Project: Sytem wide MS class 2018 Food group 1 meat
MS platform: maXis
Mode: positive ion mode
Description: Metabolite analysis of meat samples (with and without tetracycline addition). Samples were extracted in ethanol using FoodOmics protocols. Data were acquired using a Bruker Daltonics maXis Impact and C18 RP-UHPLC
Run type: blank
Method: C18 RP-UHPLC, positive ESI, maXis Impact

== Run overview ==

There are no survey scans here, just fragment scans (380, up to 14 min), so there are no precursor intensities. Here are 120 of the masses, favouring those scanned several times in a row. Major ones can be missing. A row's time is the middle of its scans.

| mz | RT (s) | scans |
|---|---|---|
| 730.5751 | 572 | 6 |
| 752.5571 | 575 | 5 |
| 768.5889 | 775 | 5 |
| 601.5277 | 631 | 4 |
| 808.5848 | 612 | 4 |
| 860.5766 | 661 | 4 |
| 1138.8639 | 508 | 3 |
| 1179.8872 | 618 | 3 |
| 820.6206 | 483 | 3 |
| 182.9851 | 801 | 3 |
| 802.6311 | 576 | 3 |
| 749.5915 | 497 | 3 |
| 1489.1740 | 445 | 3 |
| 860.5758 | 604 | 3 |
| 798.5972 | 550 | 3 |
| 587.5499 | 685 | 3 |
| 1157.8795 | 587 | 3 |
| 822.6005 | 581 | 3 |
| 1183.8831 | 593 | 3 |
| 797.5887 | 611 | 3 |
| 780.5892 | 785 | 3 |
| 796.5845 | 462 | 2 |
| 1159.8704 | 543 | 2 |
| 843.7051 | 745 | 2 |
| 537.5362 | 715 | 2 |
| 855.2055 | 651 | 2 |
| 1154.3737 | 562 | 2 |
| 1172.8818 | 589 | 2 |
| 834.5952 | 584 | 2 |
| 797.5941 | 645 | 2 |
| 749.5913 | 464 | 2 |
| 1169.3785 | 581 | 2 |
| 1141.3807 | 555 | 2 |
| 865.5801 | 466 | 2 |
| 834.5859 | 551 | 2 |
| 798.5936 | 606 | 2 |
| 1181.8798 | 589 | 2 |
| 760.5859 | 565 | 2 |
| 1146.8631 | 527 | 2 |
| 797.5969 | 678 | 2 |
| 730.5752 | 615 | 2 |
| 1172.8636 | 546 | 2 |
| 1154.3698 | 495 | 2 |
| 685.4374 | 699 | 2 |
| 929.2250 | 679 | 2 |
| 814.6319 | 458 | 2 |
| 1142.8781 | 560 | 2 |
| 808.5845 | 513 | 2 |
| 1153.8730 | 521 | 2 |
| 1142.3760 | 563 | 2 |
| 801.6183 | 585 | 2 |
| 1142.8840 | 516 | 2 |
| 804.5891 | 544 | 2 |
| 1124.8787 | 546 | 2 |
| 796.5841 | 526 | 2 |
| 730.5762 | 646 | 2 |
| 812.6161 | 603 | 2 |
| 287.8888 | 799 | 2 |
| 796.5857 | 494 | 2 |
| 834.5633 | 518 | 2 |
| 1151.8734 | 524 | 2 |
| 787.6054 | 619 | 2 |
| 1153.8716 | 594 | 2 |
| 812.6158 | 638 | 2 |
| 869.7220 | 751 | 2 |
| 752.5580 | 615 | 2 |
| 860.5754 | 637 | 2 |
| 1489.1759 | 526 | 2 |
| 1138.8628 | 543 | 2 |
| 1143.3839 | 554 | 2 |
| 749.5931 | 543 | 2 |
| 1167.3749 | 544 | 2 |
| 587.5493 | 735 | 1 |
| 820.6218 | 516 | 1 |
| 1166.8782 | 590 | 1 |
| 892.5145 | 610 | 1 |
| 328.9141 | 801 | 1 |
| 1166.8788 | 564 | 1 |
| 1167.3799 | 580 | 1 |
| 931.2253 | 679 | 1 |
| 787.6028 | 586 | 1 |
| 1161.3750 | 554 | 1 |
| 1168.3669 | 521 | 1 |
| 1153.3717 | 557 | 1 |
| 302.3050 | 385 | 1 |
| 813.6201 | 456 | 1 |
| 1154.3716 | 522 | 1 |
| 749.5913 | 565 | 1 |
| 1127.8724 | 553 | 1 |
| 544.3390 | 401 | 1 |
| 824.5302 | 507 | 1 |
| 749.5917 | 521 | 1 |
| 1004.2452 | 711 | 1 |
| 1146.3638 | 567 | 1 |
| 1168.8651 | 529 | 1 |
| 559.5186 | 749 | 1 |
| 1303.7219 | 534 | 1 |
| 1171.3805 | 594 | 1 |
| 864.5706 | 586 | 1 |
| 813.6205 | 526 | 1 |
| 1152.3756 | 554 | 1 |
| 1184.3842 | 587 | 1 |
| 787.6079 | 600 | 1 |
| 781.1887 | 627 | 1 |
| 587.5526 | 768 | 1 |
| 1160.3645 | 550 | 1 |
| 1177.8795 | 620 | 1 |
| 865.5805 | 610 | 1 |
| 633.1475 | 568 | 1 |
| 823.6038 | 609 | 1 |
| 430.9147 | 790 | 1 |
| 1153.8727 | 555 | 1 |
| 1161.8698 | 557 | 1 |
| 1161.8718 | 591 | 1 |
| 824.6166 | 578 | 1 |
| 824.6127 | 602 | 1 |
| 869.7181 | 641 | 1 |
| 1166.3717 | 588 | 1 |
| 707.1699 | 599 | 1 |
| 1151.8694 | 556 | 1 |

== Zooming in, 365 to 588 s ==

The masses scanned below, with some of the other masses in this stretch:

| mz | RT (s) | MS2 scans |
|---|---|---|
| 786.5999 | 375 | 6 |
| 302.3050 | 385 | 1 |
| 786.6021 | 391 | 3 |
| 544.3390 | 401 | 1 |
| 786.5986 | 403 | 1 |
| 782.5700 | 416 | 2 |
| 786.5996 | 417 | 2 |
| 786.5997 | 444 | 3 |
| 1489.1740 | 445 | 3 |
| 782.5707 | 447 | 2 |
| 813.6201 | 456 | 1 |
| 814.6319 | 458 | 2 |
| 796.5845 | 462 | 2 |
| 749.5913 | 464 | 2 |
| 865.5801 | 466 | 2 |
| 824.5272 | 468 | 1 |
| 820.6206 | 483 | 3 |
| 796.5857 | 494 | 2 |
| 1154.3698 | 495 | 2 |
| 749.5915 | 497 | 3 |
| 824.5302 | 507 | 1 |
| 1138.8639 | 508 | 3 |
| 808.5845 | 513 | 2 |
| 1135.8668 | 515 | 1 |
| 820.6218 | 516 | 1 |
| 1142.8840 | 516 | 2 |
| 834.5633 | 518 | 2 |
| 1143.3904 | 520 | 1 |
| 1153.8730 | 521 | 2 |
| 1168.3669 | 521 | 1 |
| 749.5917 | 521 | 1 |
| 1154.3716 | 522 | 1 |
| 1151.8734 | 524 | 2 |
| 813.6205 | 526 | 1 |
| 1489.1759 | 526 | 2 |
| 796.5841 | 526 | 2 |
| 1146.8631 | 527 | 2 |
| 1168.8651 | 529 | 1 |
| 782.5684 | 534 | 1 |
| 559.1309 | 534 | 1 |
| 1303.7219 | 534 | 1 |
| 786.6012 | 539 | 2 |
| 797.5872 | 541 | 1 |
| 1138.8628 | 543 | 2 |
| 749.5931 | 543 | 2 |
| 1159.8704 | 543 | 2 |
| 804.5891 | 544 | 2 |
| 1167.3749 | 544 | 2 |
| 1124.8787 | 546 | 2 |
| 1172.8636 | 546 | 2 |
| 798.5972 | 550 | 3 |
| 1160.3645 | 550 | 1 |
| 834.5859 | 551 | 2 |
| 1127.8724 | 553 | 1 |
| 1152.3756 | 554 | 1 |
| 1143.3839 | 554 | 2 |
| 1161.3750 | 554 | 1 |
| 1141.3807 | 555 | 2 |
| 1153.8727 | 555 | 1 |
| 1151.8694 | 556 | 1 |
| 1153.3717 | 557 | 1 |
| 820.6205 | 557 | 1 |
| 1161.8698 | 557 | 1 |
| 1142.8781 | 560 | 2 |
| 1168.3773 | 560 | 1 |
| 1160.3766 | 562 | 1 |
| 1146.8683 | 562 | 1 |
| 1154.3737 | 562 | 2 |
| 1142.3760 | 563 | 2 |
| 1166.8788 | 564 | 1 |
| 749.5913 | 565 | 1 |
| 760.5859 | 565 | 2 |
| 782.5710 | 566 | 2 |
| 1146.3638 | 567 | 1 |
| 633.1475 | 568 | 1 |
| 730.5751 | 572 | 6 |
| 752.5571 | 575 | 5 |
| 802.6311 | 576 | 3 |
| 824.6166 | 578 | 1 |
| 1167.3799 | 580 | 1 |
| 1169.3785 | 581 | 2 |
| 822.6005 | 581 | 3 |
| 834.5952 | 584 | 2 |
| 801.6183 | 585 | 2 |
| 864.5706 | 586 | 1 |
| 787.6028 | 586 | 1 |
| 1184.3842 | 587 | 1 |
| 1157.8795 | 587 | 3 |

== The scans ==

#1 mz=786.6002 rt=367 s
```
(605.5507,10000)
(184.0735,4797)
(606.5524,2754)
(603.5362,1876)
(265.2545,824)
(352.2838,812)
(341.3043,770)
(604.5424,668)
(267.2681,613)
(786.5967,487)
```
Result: Composition C44H85NO8P+; not identified further. (p = 0.98).
Peak formulas, by exact mass: 786.5967 precursor | 605.5507 C39H73O4+ | 603.5362 C39H71O4+ | 352.2838 C21H38NO3+ | 341.3043 C21H41O3+ | 267.2681 C18H35O+

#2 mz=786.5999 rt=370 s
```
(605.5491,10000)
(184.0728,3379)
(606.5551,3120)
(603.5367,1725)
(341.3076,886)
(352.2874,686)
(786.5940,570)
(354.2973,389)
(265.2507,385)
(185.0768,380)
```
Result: Composition C44H85NO8P+; not identified further. (p = 0.98).
Peak formulas, by exact mass: 786.5940 precursor | 605.5491 C39H73O4+ | 603.5367 C39H71O4+

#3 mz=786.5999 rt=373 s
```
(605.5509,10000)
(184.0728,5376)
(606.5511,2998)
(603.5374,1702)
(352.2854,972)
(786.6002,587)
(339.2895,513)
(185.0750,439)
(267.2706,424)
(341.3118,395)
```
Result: Lipid: PC 36:2 (C44H84NO8P, [M+H]+). Only the total of carbons and double bonds is known.
Peak formulas, by exact mass: 786.6002 precursor | 605.5509 C39H73O4+ | 352.2854 C21H38NO3+ | 339.2895 C21H39O3+

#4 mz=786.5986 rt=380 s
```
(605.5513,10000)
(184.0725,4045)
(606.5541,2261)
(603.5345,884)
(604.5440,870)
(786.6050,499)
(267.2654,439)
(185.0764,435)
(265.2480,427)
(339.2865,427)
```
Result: Composition C44H85NO8P+; not identified further. (p = 0.98).
Peak formulas, by exact mass: 786.6050 precursor | 605.5513 C39H73O4+ | 603.5345 C39H71O4+

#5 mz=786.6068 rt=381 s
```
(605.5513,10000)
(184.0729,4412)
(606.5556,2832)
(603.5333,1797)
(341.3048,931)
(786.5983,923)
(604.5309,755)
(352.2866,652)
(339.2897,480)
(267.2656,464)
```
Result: Composition C44H85NO8P+; not identified further. (p = 0.98). Likely class: Glycerophospholipids.
Peak formulas, by exact mass: 786.5983 precursor | 605.5513 C39H73O4+ | 604.5309 C38H70NO4+ | 603.5333 C39H71O4+ | 352.2866 C21H38NO3+ | 341.3048 C21H41O3+ | 339.2897 C21H39O3+

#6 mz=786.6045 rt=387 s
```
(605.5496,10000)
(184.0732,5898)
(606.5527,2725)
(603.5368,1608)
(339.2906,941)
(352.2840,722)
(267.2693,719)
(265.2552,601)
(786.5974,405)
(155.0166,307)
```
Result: [M+H]+ of PC 36:2, C44H84NO8P (rule-based lipid annotation).
Peak formulas, by exact mass: 786.5974 precursor | 605.5496 C39H73O4+ | 603.5368 C39H71O4+ | 352.2840 C21H38NO3+ | 339.2906 C21H39O3+ | 267.2693 C18H35O+

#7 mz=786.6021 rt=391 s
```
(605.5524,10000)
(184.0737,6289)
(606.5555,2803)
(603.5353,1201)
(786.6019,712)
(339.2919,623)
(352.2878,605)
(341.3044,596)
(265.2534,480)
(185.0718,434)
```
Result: Level 3: PC 36:2 | C44H84NO8P | [M+H]+.
Peak formulas, by exact mass: 786.6019 precursor | 605.5524 C39H73O4+ | 603.5353 C39H71O4+ | 341.3044 C21H41O3+ | 265.2534 C18H33O+

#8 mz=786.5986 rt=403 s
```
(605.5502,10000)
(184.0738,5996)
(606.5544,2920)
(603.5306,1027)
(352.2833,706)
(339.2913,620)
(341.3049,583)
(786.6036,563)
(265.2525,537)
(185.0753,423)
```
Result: Composition C44H85NO8P+; not identified further. (p = 0.98).
Peak formulas, by exact mass: 786.6036 precursor | 605.5502 C39H73O4+ | 352.2833 C21H38NO3+ | 341.3049 C21H41O3+ | 339.2913 C21H39O3+ | 265.2525 C18H33O+

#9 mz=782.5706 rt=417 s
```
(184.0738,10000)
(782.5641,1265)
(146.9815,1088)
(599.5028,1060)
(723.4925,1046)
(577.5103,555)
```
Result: Composition C42H82NNaO8P+; not identified further. (p = 0.97).
Peak formulas, by exact mass: 782.5641 precursor | 723.4925 C39H73NaO8P+

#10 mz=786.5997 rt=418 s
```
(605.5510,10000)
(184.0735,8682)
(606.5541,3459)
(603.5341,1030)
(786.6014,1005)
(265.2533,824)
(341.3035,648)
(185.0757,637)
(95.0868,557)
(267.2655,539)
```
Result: Composition C44H85NO8P+; not identified further. (p = 0.98). Likely class: Glycerophospholipids.
Peak formulas, by exact mass: 786.6014 precursor | 605.5510 C39H73O4+ | 603.5341 C39H71O4+ | 341.3035 C21H41O3+ | 265.2533 C18H33O+

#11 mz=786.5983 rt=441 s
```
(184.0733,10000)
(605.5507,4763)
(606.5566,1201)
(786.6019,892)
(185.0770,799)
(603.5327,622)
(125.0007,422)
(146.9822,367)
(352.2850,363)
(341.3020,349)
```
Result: Composition C44H85NO8P+; not identified further. (p = 0.98).
Peak formulas, by exact mass: 786.6019 precursor | 605.5507 C39H73O4+ | 603.5327 C39H71O4+ | 125.0007 C2H6O4P+

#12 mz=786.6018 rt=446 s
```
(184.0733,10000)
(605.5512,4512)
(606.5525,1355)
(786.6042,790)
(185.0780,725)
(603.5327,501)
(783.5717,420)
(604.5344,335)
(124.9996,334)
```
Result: Composition C44H85NO8P+; not identified further. (p = 0.98).
Peak formulas, by exact mass: 786.6042 precursor | 605.5512 C39H73O4+ | 603.5327 C39H71O4+

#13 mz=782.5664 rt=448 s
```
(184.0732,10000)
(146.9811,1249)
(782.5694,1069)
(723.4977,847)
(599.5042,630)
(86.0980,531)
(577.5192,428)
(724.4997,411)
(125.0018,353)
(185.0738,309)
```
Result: Composition C42H82NNaO8P+; not identified further. (p = 0.97).
Peak formulas, by exact mass: 782.5694 precursor | 723.4977 C39H73NaO8P+

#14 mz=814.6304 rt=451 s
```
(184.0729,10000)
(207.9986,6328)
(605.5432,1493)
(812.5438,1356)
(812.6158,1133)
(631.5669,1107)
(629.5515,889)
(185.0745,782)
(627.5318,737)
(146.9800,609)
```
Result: Likely formula C46H88NO8P ([M+H]+, ion C46H89NO8P+). (p = 0.92).
Peak formulas, by exact mass: 631.5669 C41H75O4+ | 629.5515 C41H73O4+

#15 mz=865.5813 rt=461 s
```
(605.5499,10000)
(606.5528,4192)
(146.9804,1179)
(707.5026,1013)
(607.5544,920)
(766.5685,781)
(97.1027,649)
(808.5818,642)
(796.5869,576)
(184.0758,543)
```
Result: Likely formula C45H85O13P ([M+H]+, ion C45H86O13P+). (p = 0.96). Likely class: Glycerophospholipids.
Peak formulas, by exact mass: 605.5499 C39H73O4+

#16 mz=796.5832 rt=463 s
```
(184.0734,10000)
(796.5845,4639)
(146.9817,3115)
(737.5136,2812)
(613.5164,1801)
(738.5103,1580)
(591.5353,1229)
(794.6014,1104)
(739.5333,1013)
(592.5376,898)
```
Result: Best ion formula, uncertain: C45H83NO8P+.
Peak formulas, by exact mass: 796.5845 precursor | 738.5103 C41H73NO8P+ | 737.5136 C42H74O8P+ | 613.5164 C40H69O4+ | 591.5353 C38H71O4+

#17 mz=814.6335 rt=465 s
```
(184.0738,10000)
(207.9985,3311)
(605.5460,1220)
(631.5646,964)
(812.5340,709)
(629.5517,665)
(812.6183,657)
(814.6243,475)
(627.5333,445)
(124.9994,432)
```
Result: Likely formula C46H88NO8P ([M+H]+, ion C46H89NO8P+). (p = 0.91).
Peak formulas, by exact mass: 631.5646 C41H75O4+ | 629.5517 C41H73O4+ | 124.9994 C2H6O4P+

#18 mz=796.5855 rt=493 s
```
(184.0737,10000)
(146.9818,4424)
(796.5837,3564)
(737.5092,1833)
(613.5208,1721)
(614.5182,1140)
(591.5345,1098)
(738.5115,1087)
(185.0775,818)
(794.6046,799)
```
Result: Composition C45H83NO8P+; not identified further. (p = 0.98). Likely class: Glycerophospholipids.
Peak formulas, by exact mass: 796.5837 precursor | 738.5115 C41H73NO8P+ | 737.5092 C42H74O8P+ | 613.5208 C40H69O4+ | 591.5345 C38H71O4+

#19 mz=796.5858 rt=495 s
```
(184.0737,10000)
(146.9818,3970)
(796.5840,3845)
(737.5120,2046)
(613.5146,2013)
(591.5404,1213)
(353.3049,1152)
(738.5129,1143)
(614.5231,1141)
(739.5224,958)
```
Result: Composition C45H83NO8P+; not identified further. (p = 0.98).
Peak formulas, by exact mass: 796.5840 precursor | 737.5120 C42H74O8P+ | 591.5404 C41H69NO+• | 353.3049 C22H41O3+

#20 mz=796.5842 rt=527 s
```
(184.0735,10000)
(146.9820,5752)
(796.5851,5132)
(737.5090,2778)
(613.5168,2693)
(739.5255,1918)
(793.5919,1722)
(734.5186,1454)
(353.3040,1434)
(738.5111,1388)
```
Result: Best ion formula, uncertain: C45H83NO8P+.
Peak formulas, by exact mass: 796.5851 precursor | 739.5255 C42H76O8P+ | 737.5090 C42H74O8P+ | 613.5168 C40H69O4+ | 353.3040 C22H41O3+

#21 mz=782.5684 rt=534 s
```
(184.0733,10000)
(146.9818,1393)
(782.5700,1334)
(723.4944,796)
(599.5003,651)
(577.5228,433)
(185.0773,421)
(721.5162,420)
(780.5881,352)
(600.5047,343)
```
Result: Composition C42H82NNaO8P+; not identified further. (p = 0.97). Likely class: Glycerophospholipids.
Peak formulas, by exact mass: 782.5700 precursor | 723.4944 C39H73NaO8P+ | 721.5162 C40H75NaO7P+

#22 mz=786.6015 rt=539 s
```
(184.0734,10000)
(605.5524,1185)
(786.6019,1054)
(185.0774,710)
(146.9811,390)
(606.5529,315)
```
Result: Composition C44H85NO8P+; not identified further. (p = 0.98).
Peak formulas, by exact mass: 786.6019 precursor | 605.5524 C39H73O4+

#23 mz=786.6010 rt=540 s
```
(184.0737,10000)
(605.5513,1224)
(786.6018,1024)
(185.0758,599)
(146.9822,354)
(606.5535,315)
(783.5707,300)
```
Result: Composition C44H85NO8P+; not identified further. (p = 0.98).
Peak formulas, by exact mass: 786.6018 precursor | 605.5513 C39H73O4+

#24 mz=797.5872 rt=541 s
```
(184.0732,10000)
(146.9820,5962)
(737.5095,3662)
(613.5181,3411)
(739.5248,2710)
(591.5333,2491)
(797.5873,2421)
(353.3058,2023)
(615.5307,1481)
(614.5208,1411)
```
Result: Best ion formula, uncertain: C45H83NO8P+.

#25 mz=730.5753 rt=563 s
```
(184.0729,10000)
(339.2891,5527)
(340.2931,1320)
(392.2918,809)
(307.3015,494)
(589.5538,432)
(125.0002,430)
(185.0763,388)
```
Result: Composition C41H81NO7P+; not identified further. (p = 0.91).
Peak formulas, by exact mass: 589.5538 C39H73O3+ | 392.2918 C20H43NO4P+ | 339.2891 C21H39O3+ | 307.3015 C21H39O+ | 125.0002 C2H6O4P+

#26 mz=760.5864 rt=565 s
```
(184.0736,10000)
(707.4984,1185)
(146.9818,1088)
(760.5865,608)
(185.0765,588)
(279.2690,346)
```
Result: Likely formula C42H82NO8P ([M+H]+, ion C42H83NO8P+). (p = 0.91)

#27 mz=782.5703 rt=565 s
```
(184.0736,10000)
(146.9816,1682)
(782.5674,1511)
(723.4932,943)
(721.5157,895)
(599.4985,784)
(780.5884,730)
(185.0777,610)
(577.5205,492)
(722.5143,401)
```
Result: Composition C42H82NNaO8P+; not identified further. (p = 0.97).
Peak formulas, by exact mass: 782.5674 precursor | 723.4932 C39H73NaO8P+ | 721.5157 C40H75NaO7P+ | 577.5205 C37H69O4+

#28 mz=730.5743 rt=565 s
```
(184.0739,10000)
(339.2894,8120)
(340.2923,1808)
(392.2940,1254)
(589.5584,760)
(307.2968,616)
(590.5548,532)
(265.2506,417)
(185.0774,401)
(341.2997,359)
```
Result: Composition C41H81NO7P+; not identified further. (p = 0.99).
Peak formulas, by exact mass: 589.5584 C39H73O3+ | 339.2894 C21H39O3+

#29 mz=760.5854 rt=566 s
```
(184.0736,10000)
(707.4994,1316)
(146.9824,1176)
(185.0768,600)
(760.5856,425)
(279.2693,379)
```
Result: Likely formula C42H82NO8P ([M+H]+, ion C42H83NO8P+). (p = 0.90)

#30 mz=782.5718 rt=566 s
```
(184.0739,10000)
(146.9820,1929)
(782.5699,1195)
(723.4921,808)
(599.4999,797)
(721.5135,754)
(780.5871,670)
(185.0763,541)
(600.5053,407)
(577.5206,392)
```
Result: Composition C42H82NNaO8P+; not identified further. (p = 0.97).
Peak formulas, by exact mass: 782.5699 precursor | 723.4921 C39H73NaO8P+ | 721.5135 C40H75NaO7P+ | 599.4999 C37H68NaO4+

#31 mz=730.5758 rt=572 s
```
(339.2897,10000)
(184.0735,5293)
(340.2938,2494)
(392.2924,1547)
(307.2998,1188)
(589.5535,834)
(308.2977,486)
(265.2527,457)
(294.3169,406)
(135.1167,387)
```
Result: Composition C41H81NO7P+; not identified further. (p = 0.99).
Peak formulas, by exact mass: 589.5535 C39H73O3+ | 392.2924 C20H43NO4P+ | 339.2897 C21H39O3+ | 307.2998 C21H39O+ | 294.3169 C20H40N+ | 265.2527 C18H33O+

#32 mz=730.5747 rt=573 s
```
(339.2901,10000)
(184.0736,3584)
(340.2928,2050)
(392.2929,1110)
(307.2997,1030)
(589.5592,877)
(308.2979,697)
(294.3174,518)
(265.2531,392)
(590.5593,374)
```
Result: Composition C41H81NO7P+; not identified further. (p = 0.99).
Peak formulas, by exact mass: 339.2901 C21H39O3+ | 307.2997 C21H39O+ | 294.3174 C20H40N+

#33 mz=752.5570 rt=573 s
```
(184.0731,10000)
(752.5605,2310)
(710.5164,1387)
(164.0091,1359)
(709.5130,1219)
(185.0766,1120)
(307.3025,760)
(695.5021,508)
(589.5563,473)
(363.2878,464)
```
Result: Composition C41H80NNaO7P+; not identified further. Another ion of the same compound would help confirm this. (p = 0.97).
Peak formulas, by exact mass: 752.5605 precursor | 709.5130 C39H75NaO7P+ | 164.0091 C2H8NNaO4P+

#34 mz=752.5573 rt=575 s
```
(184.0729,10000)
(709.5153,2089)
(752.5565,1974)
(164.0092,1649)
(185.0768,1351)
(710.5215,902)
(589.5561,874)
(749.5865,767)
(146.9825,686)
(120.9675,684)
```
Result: Composition C41H80NNaO7P+; not identified further. Another ion of the same compound would help confirm this. (p = 0.96).
Peak formulas, by exact mass: 752.5565 precursor | 709.5153 C39H75NaO7P+ | 164.0092 C2H8NNaO4P+

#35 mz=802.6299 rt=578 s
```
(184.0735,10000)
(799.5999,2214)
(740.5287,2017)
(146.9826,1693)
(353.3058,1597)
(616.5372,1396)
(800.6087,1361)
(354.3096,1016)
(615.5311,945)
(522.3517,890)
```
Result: Likely formula C45H88NO8P ([M+H]+, ion C45H89NO8P+). (p = 0.98).
Peak formulas, by exact mass: 353.3058 C22H41O3+

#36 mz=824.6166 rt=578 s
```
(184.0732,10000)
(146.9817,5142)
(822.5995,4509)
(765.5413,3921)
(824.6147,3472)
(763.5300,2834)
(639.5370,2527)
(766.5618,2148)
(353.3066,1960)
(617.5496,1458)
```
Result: Comes out with scan 35, and together they fit one molecule, C45H88NO8P, as [M+H]+ there and [M+Na]+ here. That would make the ion C45H88NNaO8P+.
Peak formulas, by exact mass: 824.6147 precursor | 765.5413 C42H79NaO8P+ | 639.5370 C42H71O4+ | 353.3066 C22H41O3+

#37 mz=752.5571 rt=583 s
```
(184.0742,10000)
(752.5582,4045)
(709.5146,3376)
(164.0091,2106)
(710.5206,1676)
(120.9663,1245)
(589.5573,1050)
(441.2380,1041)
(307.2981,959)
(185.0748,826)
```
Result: Composition C41H80NNaO7P+; not identified further. Another ion of the same compound would help confirm this. (p = 0.97).
Peak formulas, by exact mass: 752.5582 precursor | 709.5146 C39H75NaO7P+ | 589.5573 C39H73O3+ | 441.2380 C21H39NaO6P+ | 164.0091 C2H8NNaO4P+

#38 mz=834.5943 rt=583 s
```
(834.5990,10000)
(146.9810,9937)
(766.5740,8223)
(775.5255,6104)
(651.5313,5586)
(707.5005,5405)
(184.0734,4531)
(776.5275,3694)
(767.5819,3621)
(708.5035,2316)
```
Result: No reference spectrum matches. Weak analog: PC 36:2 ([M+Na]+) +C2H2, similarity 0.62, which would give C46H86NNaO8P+. Formula: undetermined.

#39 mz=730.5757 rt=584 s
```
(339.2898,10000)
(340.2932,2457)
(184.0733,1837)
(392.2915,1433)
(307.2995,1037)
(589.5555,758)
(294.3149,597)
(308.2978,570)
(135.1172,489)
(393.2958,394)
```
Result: Composition C41H81NO7P+; not identified further. (p = 0.99).
Peak formulas, by exact mass: 589.5555 C39H73O3+ | 392.2915 C20H43NO4P+ | 339.2898 C21H39O3+ | 307.2995 C21H39O+ | 294.3149 C20H40N+ | 135.1172 C10H15+

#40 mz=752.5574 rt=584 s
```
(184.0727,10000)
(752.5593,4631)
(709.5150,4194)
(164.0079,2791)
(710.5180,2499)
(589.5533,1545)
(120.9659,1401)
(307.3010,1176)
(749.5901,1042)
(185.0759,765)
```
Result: Composition C41H80NNaO7P+; not identified further. Another ion of the same compound would help confirm this. (p = 0.96).
Peak formulas, by exact mass: 752.5593 precursor | 709.5150 C39H75NaO7P+ | 307.3010 C21H39O+ | 164.0079 C2H8NNaO4P+

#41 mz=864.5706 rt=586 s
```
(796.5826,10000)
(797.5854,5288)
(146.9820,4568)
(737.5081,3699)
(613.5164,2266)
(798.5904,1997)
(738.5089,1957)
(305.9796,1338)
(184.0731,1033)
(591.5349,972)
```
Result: Best ion formula, uncertain: C46H84NNaO10P+. Another ion of the same compound would help confirm this. (p = 0.53)

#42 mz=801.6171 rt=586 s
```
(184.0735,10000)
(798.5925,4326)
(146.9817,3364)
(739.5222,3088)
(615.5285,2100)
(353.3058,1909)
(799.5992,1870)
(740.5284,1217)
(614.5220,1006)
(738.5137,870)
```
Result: Best ion formula, uncertain: C44H86N2O8P+. Another ion of the same compound would help confirm this.

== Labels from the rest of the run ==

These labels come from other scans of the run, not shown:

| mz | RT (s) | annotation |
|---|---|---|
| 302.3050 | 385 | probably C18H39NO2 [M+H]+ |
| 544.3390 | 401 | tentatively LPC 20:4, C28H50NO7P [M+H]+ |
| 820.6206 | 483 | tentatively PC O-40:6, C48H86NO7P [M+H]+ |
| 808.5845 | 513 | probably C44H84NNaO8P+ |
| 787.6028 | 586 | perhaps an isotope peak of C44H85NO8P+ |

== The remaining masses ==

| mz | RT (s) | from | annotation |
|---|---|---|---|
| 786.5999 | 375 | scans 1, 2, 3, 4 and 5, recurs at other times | PC 36:2, C44H84NO8P [M+H]+ (perhaps background, or a peak's tail) |
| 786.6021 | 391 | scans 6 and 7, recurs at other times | PC 36:2, C44H84NO8P [M+H]+ (perhaps background, or a peak's tail) |
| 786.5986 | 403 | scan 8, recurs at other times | C44H85NO8P+ (perhaps background, or a peak's tail) |
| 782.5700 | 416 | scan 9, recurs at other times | C42H82NNaO8P+ (perhaps background, or a peak's tail) |
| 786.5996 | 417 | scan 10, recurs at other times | C44H85NO8P+ (perhaps background, or a peak's tail) |
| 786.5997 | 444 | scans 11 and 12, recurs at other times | C44H85NO8P+ (perhaps background, or a peak's tail) |
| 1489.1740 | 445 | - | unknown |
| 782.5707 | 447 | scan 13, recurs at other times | C42H82NNaO8P+ (perhaps background, or a peak's tail) |
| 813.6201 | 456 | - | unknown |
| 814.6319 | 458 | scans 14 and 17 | probably C46H88NO8P [M+H]+ |
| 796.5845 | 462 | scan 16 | tentatively C45H83NO8P+ |
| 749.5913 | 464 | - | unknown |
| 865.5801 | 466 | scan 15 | probably C45H85O13P [M+H]+ |
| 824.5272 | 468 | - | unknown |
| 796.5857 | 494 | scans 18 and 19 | C45H83NO8P+ |
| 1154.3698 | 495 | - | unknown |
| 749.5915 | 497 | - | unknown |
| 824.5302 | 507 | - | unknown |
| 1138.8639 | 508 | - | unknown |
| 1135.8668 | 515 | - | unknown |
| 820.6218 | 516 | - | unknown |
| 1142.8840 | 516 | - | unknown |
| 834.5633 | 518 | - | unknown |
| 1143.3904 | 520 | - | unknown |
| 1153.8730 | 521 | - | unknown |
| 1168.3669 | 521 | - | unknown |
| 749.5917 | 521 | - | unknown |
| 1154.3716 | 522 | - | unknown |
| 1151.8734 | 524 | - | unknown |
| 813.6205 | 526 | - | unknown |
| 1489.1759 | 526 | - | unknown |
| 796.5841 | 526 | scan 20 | tentatively C45H83NO8P+ |
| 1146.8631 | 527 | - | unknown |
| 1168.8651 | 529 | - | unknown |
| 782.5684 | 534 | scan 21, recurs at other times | C42H82NNaO8P+ (perhaps background, or a peak's tail) |
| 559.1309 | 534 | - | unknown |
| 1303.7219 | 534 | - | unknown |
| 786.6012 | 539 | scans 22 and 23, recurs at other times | C44H85NO8P+ (perhaps background, or a peak's tail) |
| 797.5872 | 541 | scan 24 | perhaps an isotope peak of C45H83NO8P+ |
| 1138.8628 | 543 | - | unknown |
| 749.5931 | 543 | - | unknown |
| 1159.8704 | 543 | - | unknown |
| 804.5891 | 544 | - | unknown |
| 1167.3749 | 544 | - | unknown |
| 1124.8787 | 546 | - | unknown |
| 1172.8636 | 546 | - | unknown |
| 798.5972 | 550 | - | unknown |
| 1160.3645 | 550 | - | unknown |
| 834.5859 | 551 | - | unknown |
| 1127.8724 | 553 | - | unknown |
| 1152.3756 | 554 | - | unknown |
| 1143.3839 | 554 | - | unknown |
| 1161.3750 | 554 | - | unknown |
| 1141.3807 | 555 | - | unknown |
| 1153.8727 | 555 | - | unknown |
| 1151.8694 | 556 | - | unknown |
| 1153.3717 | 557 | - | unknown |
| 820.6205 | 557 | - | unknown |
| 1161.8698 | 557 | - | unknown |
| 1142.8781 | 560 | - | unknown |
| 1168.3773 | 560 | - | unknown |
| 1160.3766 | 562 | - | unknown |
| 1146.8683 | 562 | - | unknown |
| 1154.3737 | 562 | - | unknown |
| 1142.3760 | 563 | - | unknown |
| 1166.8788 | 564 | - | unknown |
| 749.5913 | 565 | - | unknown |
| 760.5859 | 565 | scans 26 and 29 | probably C42H82NO8P [M+H]+ |
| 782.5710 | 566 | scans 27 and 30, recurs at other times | C42H82NNaO8P+ (perhaps background, or a peak's tail) |
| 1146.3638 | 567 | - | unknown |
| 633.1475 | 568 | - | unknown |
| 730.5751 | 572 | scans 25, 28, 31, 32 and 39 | C41H81NO7P+ |
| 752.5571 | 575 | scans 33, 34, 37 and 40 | probably C41H80NNaO7P+ |
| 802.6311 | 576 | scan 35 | probably C45H88NO8P [M+H]+ |
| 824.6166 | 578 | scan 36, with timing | probably [M+Na]+ of the molecule that gives 802.6311 (C45H88NO8P) |
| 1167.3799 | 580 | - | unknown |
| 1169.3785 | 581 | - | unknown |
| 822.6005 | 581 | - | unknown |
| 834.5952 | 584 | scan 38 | unknown |
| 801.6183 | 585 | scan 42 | tentatively C44H86N2O8P+ |
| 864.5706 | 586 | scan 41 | tentatively C46H84NNaO10P+ |
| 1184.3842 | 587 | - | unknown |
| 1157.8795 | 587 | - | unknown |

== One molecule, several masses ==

- At 576 s, 2 masses probably come from one molecule, C45H88NO8P: 802.6311 [M+H]+ and 824.6166 [M+Na]+.